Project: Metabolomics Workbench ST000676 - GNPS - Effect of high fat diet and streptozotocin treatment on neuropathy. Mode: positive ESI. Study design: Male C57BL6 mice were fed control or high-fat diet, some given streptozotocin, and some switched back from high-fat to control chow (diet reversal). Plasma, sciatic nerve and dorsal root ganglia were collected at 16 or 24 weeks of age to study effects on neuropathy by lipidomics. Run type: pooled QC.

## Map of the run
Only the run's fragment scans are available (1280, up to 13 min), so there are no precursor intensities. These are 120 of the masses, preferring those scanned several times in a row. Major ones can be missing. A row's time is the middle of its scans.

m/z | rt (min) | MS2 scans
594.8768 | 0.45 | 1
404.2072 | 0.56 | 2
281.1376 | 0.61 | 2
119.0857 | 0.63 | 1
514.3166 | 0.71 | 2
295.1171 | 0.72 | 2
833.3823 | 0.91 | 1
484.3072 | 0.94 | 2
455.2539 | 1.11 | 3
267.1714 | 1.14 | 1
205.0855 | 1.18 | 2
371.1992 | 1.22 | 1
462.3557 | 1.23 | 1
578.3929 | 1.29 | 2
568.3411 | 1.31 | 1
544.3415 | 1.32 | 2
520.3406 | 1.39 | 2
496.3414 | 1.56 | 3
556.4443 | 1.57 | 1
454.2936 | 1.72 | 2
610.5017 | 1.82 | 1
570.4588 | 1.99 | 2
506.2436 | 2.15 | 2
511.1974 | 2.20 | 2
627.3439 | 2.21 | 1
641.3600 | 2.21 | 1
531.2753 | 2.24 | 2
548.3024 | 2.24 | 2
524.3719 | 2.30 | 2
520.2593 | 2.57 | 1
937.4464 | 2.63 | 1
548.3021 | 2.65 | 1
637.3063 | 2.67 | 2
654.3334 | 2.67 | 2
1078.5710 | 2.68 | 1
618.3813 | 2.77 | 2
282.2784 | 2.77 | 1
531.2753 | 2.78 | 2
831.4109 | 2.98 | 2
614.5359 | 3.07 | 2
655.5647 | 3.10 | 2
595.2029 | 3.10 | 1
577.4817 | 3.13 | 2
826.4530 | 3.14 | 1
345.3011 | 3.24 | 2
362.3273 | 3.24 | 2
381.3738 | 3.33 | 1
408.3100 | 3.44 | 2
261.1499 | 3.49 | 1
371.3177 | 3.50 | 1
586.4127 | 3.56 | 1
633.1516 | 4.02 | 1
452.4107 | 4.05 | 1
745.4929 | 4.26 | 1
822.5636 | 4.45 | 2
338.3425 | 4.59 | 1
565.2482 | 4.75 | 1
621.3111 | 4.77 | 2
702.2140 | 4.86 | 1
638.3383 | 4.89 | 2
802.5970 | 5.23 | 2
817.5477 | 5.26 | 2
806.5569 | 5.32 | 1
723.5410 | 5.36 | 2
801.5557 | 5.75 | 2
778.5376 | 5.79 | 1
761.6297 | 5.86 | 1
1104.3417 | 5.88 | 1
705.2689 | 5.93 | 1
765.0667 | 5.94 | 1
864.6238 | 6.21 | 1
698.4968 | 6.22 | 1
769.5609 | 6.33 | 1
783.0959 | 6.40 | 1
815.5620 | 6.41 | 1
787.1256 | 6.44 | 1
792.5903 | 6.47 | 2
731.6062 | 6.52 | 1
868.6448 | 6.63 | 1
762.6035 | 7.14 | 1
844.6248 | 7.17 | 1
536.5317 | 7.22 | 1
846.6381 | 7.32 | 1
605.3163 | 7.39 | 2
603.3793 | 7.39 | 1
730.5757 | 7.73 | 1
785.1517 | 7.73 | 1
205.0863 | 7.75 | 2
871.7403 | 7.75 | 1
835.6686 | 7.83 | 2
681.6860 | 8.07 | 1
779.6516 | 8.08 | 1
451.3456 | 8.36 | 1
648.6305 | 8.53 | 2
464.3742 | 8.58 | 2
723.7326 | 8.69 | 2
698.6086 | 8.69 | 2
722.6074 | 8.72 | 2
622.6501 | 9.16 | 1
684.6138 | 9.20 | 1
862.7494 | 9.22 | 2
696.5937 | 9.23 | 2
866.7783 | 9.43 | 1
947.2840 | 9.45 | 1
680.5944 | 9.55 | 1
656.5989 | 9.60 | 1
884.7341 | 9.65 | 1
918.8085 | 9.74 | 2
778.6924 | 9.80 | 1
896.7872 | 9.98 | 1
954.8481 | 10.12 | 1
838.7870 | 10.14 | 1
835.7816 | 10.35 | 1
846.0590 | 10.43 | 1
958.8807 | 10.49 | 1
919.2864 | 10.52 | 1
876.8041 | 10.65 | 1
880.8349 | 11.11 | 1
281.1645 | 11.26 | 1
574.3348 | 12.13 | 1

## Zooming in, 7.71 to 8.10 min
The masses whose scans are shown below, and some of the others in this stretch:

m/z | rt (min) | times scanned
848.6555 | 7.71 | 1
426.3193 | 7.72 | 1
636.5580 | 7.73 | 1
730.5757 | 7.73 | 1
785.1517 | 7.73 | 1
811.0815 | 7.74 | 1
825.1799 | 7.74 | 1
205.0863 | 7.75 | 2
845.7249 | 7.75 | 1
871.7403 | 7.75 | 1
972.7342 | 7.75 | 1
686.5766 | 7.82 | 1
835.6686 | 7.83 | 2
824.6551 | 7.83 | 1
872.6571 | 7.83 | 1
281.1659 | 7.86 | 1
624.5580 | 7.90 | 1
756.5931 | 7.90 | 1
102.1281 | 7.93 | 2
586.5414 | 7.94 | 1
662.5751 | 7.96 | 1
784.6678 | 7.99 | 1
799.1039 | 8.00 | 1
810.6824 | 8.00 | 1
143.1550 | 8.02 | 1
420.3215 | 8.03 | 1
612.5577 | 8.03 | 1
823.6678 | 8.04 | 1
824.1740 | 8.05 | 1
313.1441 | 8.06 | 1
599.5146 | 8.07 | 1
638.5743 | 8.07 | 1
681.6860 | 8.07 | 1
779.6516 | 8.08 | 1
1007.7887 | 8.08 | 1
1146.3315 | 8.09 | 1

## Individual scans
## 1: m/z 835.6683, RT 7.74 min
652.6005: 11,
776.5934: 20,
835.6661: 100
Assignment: Lipid SM 42:2;O2 (C47H93N2O6P, [M+Na]+); chains and positions are not fixed.
Fragment ions: 776.5934 C44H84NNaO6P+ loss of C3H9N | 835.6661 C47H93N2NaO6P+ (precursor)

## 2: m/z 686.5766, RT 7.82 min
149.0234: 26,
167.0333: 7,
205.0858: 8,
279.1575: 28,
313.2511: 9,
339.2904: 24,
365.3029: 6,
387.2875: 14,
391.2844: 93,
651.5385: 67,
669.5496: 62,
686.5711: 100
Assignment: [M+NH4]+ of DG 18:1_22:5, C43H72O5 (rule-based lipid annotation). Chain lengths come from the fragments; sn-positions and double-bond positions are open.
Fragment ions: 149.0234 C8H5O3+ | 167.0333 C8H7O4+ | 205.0858 C12H13O3+ | 279.1575 C16H23O4+ | 313.2511 C22H33O+ | 339.2904 C21H39O3+ | 365.3029 C23H41O3+ | 387.2875 C25H39O3+ | 391.2844 C24H39O4+ | 651.5385 C43H71O4+ loss of H2O + NH3 | 686.5711 C43H76NO5+ (precursor)

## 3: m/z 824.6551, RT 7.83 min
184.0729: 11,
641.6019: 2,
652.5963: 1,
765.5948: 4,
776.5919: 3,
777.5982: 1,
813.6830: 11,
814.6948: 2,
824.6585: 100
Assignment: Lipid: PC O-40:4 (C48H90NO7P, [M+H]+).
Fragment ions: 184.0729 C5H15NO4P+ | 776.5919 C46H83NO6P+ | 824.6585 C48H91NO7P+ (precursor)

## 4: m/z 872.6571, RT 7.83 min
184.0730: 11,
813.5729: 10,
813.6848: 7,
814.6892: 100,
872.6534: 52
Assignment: Tentative composition C50H92NNaO7P+. A better scan would help confirm this. Some main peaks are unassigned, so the spectrum may be mixed.

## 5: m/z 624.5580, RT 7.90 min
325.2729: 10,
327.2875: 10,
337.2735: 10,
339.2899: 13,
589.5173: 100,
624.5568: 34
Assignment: Ion C38H74NO5+, likely [M+NH4]+ of C38H70O5; structure open. Likely class: Glycerolipids.
Fragment ions: 325.2729 C20H37O3+ | 327.2875 C20H39O3+ | 337.2735 C21H37O3+ | 339.2899 C21H39O3+ | 589.5173 C38H69O4+ loss of H2O + NH3 | 624.5568 C38H74NO5+ (precursor)

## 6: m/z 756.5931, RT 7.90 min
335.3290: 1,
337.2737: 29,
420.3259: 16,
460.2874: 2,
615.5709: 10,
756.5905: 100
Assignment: Ion C43H83NO7P+, likely [M+H]+ of C43H82NO7P; structure open. Likely class: Glycerophospholipids.
Fragment ions: 335.3290 C23H43O+ | 337.2737 C21H37O3+ | 420.3259 C22H47NO4P+ | 615.5709 C41H75O3+ | 756.5905 C43H83NO7P+ (precursor)

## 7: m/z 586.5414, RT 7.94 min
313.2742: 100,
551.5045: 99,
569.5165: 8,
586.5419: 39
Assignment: [M+NH4]+ of DG 16:0_16:0, C35H68O5 (rule-based lipid annotation). The spectrum gives chain length, not branching or attachment site.
Fragment ions: 313.2742 C19H37O3+ | 551.5045 C35H67O4+ loss of H2O + NH3 | 569.5165 C35H69O5+ loss of NH3 | 586.5419 C35H72NO5+ (precursor)

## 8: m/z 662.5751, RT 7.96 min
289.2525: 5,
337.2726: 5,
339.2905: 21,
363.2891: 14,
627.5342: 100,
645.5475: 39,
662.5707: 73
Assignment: The fragments point to diacylglycerol: DG 18:1_20:3, C41H72O5, [M+NH4]+. Double-bond positions are not determined.
Fragment ions: 289.2525 C20H33O+ | 337.2726 C21H37O3+ | 339.2905 C21H39O3+ | 363.2891 C23H39O3+ | 627.5342 C41H71O4+ loss of H2O + NH3 | 645.5475 C41H73O5+ loss of NH3 | 662.5707 C41H76NO5+ (precursor)

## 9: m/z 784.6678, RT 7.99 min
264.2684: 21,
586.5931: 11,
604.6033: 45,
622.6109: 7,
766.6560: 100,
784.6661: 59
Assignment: Ion C46H90NO8+, likely [M+H]+ of C46H89NO8; structure open. Likely class: Sphingolipids.
Fragment ions: 264.2684 C18H34N+ | 586.5931 C40H76NO+ | 604.6033 C40H78NO2+ | 622.6109 C40H80NO3+ | 766.6560 C46H88NO7+ loss of H2O | 784.6661 C46H90NO8+ (precursor)

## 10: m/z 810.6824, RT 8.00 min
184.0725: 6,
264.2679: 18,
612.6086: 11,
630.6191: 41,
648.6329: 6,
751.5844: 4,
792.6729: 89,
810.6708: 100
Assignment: Tentatively the lipid HexCer 42:2;O2 (C48H91NO8, [M+H]+).
Fragment ions: 264.2679 C18H34N+ | 612.6086 C42H78NO+ | 630.6191 C42H80NO2+ | 792.6729 C48H90NO7+ loss of H2O

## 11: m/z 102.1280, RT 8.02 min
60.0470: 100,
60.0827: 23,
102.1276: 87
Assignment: Tentative composition C6H16N+. Some main peaks are unassigned, so the spectrum may be mixed.

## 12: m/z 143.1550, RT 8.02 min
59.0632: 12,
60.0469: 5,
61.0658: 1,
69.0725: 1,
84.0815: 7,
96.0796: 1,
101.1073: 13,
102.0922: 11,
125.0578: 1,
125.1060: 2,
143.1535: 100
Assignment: Ion C8H19N2+, likely [M+H]+ of C8H18N2; structure open.

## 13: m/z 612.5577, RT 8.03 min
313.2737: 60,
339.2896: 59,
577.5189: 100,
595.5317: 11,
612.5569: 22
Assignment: DG 16:0_18:1, C37H70O5, [M+NH4]+; diacylglycerol by its class-specific fragments.
Fragment ions: 313.2737 C19H37O3+ | 339.2896 C21H39O3+ | 577.5189 C37H69O4+ loss of H2O + NH3 | 595.5317 C37H71O5+ loss of NH3 | 612.5569 C37H74NO5+ (precursor)

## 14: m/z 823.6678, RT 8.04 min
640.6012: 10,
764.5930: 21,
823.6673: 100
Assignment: Ion C46H93N2NaO6P+, likely [M+Na]+ of C46H93N2O6P; structure open.
Fragment ions: 764.5930 C43H84NNaO6P+ loss of C3H9N | 823.6673 C46H93N2NaO6P+ (precursor)

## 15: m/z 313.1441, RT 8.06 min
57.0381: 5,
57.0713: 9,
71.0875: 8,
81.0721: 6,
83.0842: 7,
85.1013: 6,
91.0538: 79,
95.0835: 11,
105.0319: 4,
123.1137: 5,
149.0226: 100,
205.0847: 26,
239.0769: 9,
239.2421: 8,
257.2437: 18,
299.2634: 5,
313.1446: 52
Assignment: [M+H]+ of C19H20O4; probably Benzyl butyl phthalate, CCCCOC(=O)c1ccccc1C(=O)OCc1ccccc1 or a near isomer. A better scan would help confirm this.
Fragment ions: 85.1013 C6H13+ | 91.0538 C7H7+ | 149.0226 C8H5O3+ | 205.0847 C12H13O3+ | 313.1446 C19H21O4+ (precursor)

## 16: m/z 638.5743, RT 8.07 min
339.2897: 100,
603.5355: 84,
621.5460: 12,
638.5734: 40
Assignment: The fragments point to diacylglycerol: DG 18:1_18:1, C39H72O5, [M+NH4]+. Chain lengths come from the fragments; sn-positions and double-bond positions are open.
Fragment ions: 339.2897 C21H39O3+ | 603.5355 C39H71O4+ loss of H2O + NH3 | 621.5460 C39H73O5+ loss of NH3 | 638.5734 C39H76NO5+ (precursor)

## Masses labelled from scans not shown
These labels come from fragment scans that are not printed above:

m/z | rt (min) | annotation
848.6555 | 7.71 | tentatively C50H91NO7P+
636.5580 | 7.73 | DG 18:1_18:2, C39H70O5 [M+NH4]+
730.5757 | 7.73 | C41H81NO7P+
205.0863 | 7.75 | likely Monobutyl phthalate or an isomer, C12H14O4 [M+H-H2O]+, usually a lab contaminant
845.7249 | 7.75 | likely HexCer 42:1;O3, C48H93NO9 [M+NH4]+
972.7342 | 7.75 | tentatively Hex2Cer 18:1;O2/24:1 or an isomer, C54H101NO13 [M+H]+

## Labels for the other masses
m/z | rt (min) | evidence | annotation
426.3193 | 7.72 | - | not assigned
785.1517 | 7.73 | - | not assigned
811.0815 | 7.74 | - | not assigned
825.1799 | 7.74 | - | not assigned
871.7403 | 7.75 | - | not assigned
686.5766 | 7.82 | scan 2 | DG 18:1_22:5, C43H72O5 [M+NH4]+
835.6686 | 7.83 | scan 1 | SM 42:2;O2, C47H93N2O6P [M+Na]+
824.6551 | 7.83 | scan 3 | PC O-40:4, C48H90NO7P [M+H]+
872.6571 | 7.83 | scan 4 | tentatively C50H92NNaO7P+ (the spectrum may be mixed)
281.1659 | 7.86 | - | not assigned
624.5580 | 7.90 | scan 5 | probably C38H70O5 [M+NH4]+
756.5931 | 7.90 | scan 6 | probably C43H82NO7P [M+H]+
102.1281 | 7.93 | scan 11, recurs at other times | tentatively C6H16N+ (the spectrum may be mixed) (perhaps background, or a peak's tail)
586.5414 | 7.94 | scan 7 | DG 16:0_16:0, C35H68O5 [M+NH4]+
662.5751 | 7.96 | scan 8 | DG 18:1_20:3, C41H72O5 [M+NH4]+
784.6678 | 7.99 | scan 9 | probably C46H89NO8 [M+H]+
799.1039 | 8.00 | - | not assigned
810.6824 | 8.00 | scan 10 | tentatively HexCer 42:2;O2, C48H91NO8 [M+H]+
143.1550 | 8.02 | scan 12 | probably C8H18N2 [M+H]+
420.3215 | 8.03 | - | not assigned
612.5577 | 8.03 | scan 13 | DG 16:0_18:1, C37H70O5 [M+NH4]+
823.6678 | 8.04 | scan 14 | probably C46H93N2O6P [M+Na]+
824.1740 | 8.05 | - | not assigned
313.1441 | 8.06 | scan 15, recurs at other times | likely Benzyl butyl phthalate or an isomer, C19H20O4 [M+H]+, usually a lab contaminant (perhaps background, or a peak's tail)
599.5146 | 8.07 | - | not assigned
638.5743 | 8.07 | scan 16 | DG 18:1_18:1, C39H72O5 [M+NH4]+
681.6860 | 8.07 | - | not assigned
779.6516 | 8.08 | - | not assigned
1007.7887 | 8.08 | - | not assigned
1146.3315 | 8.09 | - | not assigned